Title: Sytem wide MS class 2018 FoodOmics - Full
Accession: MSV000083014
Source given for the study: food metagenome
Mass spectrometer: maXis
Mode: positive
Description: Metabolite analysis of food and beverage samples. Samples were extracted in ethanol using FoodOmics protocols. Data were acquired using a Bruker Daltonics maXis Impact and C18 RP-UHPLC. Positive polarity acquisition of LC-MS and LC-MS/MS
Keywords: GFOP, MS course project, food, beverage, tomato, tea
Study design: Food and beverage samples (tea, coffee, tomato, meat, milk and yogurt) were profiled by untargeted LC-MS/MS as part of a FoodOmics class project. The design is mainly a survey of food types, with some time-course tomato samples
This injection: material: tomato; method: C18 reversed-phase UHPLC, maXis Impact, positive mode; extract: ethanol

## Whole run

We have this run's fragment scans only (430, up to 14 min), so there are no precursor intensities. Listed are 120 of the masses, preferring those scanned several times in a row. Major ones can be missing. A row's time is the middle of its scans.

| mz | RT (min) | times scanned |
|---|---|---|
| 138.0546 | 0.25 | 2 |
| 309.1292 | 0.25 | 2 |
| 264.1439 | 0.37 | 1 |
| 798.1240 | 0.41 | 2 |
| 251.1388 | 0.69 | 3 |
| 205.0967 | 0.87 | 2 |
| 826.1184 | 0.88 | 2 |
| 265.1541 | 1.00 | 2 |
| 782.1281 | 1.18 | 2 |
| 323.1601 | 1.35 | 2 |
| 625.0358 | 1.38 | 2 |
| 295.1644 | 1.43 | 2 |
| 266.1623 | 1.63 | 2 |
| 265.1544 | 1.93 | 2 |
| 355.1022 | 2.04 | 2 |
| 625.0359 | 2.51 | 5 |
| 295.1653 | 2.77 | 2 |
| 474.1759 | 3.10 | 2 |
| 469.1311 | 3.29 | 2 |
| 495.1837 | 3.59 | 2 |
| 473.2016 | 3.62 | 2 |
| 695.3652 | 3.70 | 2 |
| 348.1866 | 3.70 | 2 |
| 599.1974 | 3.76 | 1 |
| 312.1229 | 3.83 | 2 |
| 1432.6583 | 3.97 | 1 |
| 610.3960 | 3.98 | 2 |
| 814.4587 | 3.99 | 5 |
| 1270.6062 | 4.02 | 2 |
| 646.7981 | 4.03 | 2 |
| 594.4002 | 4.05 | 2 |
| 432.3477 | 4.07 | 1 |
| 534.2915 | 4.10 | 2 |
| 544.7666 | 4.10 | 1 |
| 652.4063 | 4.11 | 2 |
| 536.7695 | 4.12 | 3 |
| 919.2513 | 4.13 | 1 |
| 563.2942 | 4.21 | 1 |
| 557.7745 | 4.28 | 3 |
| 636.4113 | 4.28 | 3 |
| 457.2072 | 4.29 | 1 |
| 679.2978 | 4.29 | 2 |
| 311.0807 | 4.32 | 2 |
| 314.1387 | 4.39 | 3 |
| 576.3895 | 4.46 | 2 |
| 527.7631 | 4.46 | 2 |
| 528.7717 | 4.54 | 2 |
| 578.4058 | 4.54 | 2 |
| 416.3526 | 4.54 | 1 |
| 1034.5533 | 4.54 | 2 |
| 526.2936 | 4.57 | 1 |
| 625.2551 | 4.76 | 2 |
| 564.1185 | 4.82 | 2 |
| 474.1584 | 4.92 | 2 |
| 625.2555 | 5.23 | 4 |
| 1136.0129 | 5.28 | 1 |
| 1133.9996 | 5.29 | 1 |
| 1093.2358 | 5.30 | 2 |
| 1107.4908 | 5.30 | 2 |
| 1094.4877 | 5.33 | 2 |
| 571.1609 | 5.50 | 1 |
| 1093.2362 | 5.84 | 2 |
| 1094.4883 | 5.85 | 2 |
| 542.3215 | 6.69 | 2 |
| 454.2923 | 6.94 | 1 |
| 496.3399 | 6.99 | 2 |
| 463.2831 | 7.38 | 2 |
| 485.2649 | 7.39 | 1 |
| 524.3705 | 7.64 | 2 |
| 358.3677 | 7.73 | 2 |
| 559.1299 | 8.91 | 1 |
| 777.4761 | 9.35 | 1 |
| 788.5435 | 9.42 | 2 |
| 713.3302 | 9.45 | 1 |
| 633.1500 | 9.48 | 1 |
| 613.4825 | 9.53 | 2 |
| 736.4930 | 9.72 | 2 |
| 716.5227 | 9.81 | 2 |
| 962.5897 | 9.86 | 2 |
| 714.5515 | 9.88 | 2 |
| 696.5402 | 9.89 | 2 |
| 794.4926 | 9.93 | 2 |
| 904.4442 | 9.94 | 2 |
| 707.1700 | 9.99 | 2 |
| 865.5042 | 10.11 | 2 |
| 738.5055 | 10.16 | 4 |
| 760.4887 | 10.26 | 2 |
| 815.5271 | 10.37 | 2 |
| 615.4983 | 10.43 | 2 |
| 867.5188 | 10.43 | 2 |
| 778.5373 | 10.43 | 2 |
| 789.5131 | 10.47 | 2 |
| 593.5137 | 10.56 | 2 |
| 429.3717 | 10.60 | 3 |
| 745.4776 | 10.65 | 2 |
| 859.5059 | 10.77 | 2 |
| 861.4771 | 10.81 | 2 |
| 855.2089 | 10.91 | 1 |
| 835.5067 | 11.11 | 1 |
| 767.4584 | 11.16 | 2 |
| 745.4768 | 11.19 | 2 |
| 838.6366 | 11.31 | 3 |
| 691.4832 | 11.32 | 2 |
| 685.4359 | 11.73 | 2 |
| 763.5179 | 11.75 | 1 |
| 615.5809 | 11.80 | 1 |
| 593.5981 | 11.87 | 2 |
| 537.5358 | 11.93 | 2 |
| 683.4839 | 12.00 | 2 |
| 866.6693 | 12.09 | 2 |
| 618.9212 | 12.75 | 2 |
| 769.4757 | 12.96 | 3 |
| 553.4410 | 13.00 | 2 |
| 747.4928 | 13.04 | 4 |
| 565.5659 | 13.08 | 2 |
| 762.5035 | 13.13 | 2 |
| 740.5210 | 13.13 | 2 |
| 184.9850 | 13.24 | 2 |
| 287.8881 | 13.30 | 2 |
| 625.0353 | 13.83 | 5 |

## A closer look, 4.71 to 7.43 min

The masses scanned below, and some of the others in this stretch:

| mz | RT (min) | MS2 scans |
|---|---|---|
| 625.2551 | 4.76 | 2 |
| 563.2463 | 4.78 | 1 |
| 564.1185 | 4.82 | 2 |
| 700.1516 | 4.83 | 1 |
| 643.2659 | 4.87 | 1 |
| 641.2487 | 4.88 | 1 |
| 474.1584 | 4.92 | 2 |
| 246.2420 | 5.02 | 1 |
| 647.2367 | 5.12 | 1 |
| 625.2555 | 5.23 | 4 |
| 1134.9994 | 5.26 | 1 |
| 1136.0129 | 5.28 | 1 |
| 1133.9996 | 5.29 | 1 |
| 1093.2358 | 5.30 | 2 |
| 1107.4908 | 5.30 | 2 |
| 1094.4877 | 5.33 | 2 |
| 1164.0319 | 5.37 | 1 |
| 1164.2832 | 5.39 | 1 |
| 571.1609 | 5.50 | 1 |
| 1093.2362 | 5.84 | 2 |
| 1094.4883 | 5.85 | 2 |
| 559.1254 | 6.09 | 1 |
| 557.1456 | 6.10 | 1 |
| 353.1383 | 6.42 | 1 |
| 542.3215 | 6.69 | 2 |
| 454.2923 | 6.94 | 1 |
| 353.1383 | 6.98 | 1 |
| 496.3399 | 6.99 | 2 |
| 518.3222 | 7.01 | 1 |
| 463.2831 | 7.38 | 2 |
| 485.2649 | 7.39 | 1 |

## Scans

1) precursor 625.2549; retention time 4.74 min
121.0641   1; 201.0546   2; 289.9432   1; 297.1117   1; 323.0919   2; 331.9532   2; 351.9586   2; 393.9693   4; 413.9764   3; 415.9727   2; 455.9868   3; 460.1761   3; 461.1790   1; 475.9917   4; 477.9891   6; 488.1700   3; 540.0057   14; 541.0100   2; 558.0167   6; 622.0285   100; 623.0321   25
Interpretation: Tentative composition C36H37N2O8+. Some main peaks are unassigned, so the spectrum may be mixed.

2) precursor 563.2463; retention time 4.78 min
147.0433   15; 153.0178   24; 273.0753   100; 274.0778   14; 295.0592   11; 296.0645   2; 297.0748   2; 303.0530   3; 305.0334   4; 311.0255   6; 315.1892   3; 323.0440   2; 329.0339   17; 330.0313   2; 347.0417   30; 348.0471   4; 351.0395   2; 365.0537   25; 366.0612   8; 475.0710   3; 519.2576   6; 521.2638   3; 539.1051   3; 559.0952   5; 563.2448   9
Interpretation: Ion C27H40NaO11+, likely [M+Na]+ of C27H40O11; structure open. Another ion of the same compound would help confirm this. Estimated probability 0.70.
Assigned peaks:
  147.0433 C9H7O2+
  153.0178 C7H5O4+
  273.0753 C15H13O5+
  295.0592 C17H11O5+
  563.2448 C27H40NaO11+ precursor

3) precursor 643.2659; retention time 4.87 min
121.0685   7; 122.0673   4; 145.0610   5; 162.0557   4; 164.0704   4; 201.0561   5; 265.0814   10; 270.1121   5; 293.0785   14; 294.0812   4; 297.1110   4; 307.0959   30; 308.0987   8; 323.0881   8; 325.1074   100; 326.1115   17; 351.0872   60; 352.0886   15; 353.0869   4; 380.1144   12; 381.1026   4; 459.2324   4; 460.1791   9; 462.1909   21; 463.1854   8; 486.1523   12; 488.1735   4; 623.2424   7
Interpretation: Tentative composition C36H39N2O9+. Estimated probability 0.60.
Assigned peaks:
  145.0610 C5H9N2O3+
  265.0814 C12H13N2O5+
  270.1121 C16H16NO3+
  307.0959 C19H15O4+
  325.1074 C19H17O5+
  351.0872 C23H13NO3+•
  380.1144 C24H16N2O3+•
  462.1909 C27H28NO6+
  463.1854 C26H27N2O6+
  486.1523 C28H24NO7+
Possible structures for C36H38N2O9 [M+H]+ (probability):
  COc1cc(C=CC(=O)NCCc2ccc(O)cc2)cc(OC(C(=O)NCCc2ccc(O)cc2)C(O)c2ccc(O)c(OC)c2)c1, p=0.08
  Cannabisin E, COc1cc(C(O)C(Oc2ccc(C=CC(=O)NCCc3ccc(O)cc3)cc2OC)C(=O)NCCc2ccc(O)cc2)ccc1O, p=0.06
  something else, p=0.86

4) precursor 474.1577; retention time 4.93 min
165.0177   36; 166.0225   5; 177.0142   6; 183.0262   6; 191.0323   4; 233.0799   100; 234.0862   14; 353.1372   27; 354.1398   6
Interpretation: Tentative composition C24H28NO7S+. Estimated probability 0.75.
Assigned peaks:
  165.0177 C8H5O4+
  183.0262 C12H7S+
  233.0799 C13H13O4+
  353.1372 C21H21O5+

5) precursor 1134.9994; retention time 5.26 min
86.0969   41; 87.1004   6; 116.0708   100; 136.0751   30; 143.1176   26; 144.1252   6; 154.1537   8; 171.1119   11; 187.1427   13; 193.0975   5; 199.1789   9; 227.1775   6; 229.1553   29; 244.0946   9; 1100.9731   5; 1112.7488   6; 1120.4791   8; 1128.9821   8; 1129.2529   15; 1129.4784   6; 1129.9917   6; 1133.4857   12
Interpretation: By mass alone: 143.1176 C7H15N2O+, 116.0708 C5H10NO2+, 86.0969 C5H12N+. Possible markers: 86.0969 (leucine or isoleucine immonium). Formula: undetermined. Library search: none.

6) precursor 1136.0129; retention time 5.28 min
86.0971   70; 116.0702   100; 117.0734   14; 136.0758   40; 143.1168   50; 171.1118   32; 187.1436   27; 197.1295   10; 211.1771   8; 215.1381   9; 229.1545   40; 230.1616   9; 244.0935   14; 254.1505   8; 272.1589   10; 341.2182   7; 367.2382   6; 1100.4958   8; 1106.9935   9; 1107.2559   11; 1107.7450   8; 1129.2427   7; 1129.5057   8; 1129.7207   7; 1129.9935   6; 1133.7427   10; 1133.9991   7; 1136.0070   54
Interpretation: By mass alone: 136.0758 C8H10NO+, 116.0702 C5H10NO2+. Possible markers: 136.0758 (tyrosine immonium). Formula: undetermined. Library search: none.

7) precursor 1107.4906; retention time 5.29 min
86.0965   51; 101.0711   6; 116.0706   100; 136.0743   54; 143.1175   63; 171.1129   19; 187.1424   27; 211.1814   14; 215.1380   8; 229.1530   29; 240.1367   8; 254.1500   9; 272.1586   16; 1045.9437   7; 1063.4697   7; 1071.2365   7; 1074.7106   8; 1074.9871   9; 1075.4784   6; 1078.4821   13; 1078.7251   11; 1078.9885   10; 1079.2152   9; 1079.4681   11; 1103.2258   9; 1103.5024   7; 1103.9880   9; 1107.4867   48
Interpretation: By mass alone: 143.1175 C7H15N2O+, 116.0706 C5H10NO2+, 101.0711 C4H9N2O+, 86.0965 C5H12N+. Possible markers: 86.0965 (leucine or isoleucine immonium). Formula: undetermined. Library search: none.

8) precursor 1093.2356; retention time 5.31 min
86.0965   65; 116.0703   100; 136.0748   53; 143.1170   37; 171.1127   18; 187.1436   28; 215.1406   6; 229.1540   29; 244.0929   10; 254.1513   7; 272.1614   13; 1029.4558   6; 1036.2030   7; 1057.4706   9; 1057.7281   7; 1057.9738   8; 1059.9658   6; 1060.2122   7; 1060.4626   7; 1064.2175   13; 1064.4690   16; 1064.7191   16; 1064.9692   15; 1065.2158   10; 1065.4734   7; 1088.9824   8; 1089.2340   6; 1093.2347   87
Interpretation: By mass alone: 171.1127 C8H15N2O2+, 116.0703 C5H10NO2+, 86.0965 C5H12N+. Possible markers: 86.0965 (leucine or isoleucine immonium). Formula: undetermined. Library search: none.

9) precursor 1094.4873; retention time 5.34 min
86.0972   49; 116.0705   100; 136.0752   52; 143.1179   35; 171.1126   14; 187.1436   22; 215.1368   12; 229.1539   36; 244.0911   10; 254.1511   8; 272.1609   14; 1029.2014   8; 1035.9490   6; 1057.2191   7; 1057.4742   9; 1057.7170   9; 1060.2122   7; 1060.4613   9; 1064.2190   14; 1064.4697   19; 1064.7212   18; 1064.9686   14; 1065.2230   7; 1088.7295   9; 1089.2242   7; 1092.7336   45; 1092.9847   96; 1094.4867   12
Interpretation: By mass alone: 171.1126 C8H15N2O2+, 143.1179 C7H15N2O+, 136.0752 C8H10NO+, 116.0705 C5H10NO2+. Possible markers: 136.0752 (tyrosine immonium). Formula: undetermined. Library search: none.

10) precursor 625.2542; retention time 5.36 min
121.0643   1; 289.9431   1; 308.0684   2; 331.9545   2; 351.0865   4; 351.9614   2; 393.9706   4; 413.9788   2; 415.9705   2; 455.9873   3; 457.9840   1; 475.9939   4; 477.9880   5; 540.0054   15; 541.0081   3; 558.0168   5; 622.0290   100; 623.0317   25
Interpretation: Tentative composition C36H37N2O8+. Some main peaks are unassigned, so the spectrum may be mixed.

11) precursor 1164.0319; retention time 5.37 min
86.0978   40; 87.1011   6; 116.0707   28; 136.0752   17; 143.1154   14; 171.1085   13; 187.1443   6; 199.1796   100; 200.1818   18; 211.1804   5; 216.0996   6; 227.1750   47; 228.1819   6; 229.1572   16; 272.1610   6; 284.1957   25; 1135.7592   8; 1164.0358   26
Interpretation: By mass alone: 136.0752 C8H10NO+, 116.0707 C5H10NO2+. Possible markers: 136.0752 (tyrosine immonium). Formula: undetermined. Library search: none.

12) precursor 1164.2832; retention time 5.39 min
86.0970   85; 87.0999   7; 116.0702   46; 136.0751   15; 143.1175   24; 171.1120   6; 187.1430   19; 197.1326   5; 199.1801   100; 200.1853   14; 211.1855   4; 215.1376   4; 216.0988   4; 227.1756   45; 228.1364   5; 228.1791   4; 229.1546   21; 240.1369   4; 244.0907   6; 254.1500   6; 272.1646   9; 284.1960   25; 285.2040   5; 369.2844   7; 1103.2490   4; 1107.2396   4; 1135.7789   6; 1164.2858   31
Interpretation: By mass alone: 143.1175 C7H15N2O+, 116.0702 C5H10NO2+. Formula: undetermined. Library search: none.

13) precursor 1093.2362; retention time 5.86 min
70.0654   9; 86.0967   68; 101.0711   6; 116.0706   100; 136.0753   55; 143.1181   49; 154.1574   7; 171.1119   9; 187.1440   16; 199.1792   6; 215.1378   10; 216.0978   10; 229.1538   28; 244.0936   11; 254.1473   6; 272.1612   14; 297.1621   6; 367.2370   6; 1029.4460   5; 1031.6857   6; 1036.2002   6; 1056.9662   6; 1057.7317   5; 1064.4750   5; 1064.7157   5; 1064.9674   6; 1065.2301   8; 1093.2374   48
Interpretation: By mass alone: 143.1181 C7H15N2O+, 136.0753 C8H10NO+, 116.0706 C5H10NO2+, 101.0711 C4H9N2O+, 86.0967 C5H12N+, 70.0654 C4H8N+. Possible markers: 136.0753 (tyrosine immonium), 86.0967 (leucine or isoleucine immonium). Formula: undetermined. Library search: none.

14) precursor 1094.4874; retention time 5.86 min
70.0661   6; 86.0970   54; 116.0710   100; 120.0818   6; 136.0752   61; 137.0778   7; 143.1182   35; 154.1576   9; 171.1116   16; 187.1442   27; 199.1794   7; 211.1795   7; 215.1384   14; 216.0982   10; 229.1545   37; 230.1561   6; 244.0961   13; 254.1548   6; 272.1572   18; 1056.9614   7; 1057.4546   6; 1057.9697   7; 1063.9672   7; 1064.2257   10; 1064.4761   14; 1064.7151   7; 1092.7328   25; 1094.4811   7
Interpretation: Neutral losses: CH2O to 1064.4761. By mass alone: 143.1182 C7H15N2O+, 136.0752 C8H10NO+, 116.0710 C5H10NO2+. Possible markers: 136.0752 (tyrosine immonium). Formula: undetermined. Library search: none.

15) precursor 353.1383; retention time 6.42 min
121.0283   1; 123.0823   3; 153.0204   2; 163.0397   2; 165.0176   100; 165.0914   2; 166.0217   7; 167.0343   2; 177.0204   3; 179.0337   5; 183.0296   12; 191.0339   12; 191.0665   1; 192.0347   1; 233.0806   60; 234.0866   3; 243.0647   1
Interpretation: Ion C21H21O5+, likely [M+H]+ of C21H20O5; structure open. Estimated probability 0.83.
Assigned peaks:
  165.0176 C8H5O4+
  179.0337 C9H7O4+
  191.0339 C10H7O4+
  233.0806 C13H13O4+

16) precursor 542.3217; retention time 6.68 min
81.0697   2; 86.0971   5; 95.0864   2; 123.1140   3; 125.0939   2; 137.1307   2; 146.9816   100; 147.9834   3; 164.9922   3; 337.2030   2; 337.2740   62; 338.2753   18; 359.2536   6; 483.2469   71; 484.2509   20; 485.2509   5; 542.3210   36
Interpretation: Ion C26H50NNaO7P+, likely [M+Na]+ of C26H50NO7P; structure open. Estimated probability 1.00. Class: Glycerophospholipids.
Assigned peaks:
  86.0971 C5H12N+
  146.9816 C2H5NaO4P+
  337.2740 C21H37O3+
  359.2536 C21H36NaO3+
  483.2469 C23H41NaO7P+ loss of C3H9N
  542.3210 C26H50NNaO7P+ precursor

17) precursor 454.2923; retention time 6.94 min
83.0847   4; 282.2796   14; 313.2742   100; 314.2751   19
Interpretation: Ion C21H45NO7P+, likely [M+H]+ of C21H44NO7P; structure open. Estimated probability 0.99. Class: Glycerophospholipids.
Assigned peaks:
  83.0847 C6H11+
  282.2796 C18H36NO+
  313.2742 C19H37O3+

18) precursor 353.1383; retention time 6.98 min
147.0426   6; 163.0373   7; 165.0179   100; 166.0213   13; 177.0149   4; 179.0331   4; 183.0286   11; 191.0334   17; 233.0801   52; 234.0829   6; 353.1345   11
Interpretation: Ion C21H21O5+, likely [M+H]+ of C21H20O5; structure open. Estimated probability 0.83.
Assigned peaks:
  165.0179 C8H5O4+
  183.0286 C8H7O5+
  191.0334 C10H7O4+
  233.0801 C13H13O4+
  353.1345 C21H21O5+ precursor

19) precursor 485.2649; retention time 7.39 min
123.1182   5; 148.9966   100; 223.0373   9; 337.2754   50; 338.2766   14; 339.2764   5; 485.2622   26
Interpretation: [M+Na]+ of C23H43O7P; a weak lead is CCCCCC=CCC=CCCCCCCCC(=O)OCC(O)COP(=O)(O)OCC or something close to it. Estimated probability 0.52. Class: Glycerophospholipids.
Assigned peaks:
  148.9966 C2H7NaO4P+
  485.2622 C23H43NaO7P+ precursor
Possible structures for C23H43O7P [M+Na]+ (probability):
  CCCCCC=CCC=CCCCCCCCC(=O)OCC(O)COP(=O)(O)OCC, p=0.35
  CCCCCC=CCC=CCCCCCCCC(=O)OCC(O)COP(=O)(OC)OC (in silico), p=0.07
  something else, p=0.58

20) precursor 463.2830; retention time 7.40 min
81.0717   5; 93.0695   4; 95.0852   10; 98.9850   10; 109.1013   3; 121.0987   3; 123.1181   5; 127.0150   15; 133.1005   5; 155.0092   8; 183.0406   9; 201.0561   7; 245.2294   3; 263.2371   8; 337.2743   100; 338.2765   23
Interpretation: Appears at about the same time as scan 19, and the two masses fit one molecule, C23H43O7P, as [M+Na]+ there and [M+H]+ here. [M+H]+ of C23H43O7P; a weak lead is CCCCCC=CCC=CCCCCCCCC(=O)OCC(O)COP(=O)(O)OCC or something close to it. Estimated probability 0.52. Class: Glycerophospholipids.
Assigned peaks:
  93.0695 C7H9+
  95.0852 C7H11+
  127.0150 C2H8O4P+
  133.1005 C10H13+
  155.0092 C3H8O5P+
  183.0406 C5H12O5P+
  263.2371 C18H31O+
  337.2743 C21H37O3+
Possible structures for C23H43O7P [M+H]+ (probability):
  CCCCCC=CCC=CCCCCCCCC(=O)OCC(O)COP(=O)(O)OCC, p=0.41
  CCCCCC=CCC=CCCCCCCCC(=O)OC(CO)COP(=O)(O)OCC (in silico), p=0.05
  something else, p=0.54

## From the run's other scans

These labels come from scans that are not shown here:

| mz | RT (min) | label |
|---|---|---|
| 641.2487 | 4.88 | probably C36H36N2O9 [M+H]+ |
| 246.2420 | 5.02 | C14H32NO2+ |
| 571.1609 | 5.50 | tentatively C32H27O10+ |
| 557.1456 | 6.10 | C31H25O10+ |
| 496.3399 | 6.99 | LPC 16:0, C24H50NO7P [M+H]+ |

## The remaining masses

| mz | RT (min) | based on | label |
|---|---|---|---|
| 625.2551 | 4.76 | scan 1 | tentatively C36H37N2O8+ (the spectrum may be mixed) |
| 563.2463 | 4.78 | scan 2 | probably C27H40O11 [M+Na]+ |
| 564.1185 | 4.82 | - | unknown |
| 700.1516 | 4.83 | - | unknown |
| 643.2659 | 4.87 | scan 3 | tentatively C36H39N2O9+ |
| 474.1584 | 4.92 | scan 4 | tentatively C24H28NO7S+ |
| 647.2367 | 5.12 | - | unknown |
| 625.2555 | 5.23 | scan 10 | tentatively C36H37N2O8+ (the spectrum may be mixed) |
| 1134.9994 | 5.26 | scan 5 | unknown |
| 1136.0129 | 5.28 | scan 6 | unknown |
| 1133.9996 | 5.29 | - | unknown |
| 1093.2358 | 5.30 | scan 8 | unknown |
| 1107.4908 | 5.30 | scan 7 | unknown |
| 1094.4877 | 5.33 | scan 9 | unknown |
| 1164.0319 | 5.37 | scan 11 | unknown |
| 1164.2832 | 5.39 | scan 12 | unknown |
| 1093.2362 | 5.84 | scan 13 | unknown |
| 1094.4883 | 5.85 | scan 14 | unknown |
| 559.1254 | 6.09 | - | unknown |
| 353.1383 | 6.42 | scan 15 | probably C21H20O5 [M+H]+ |
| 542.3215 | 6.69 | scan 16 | probably C26H50NO7P [M+Na]+ |
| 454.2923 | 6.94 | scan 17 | probably C21H44NO7P [M+H]+ |
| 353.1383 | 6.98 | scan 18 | probably C21H20O5 [M+H]+ |
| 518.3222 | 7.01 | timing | probably [M+Na]+ of the molecule that gives 496.3399 (LPC 16:0) |
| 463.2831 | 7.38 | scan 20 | tentatively CCCCCC=CCC=CCCCCCCCC(=O)OCC(O)COP(=O)(O)OCC or an isomer, C23H43O7P [M+H]+ |
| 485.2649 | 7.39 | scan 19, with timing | probably [M+Na]+ of the molecule that gives 463.2831 (tentatively CCCCCC=CCC=CCCCCCCCC(=O)OCC(O)COP(=O)(O)OCC or an isomer) |

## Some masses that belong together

- At 6.99 min, 2 masses probably come from one molecule, LPC 16:0 (C24H50NO7P): 496.3399 [M+H]+ and 518.3222 [M+Na]+.
- At 7.38 min, 2 masses probably come from one molecule, tentatively CCCCCC=CCC=CCCCCCCCC(=O)OCC(O)COP(=O)(O)OCC or an isomer (C23H43O7P): 463.2831 [M+H]+ and 485.2649 [M+Na]+.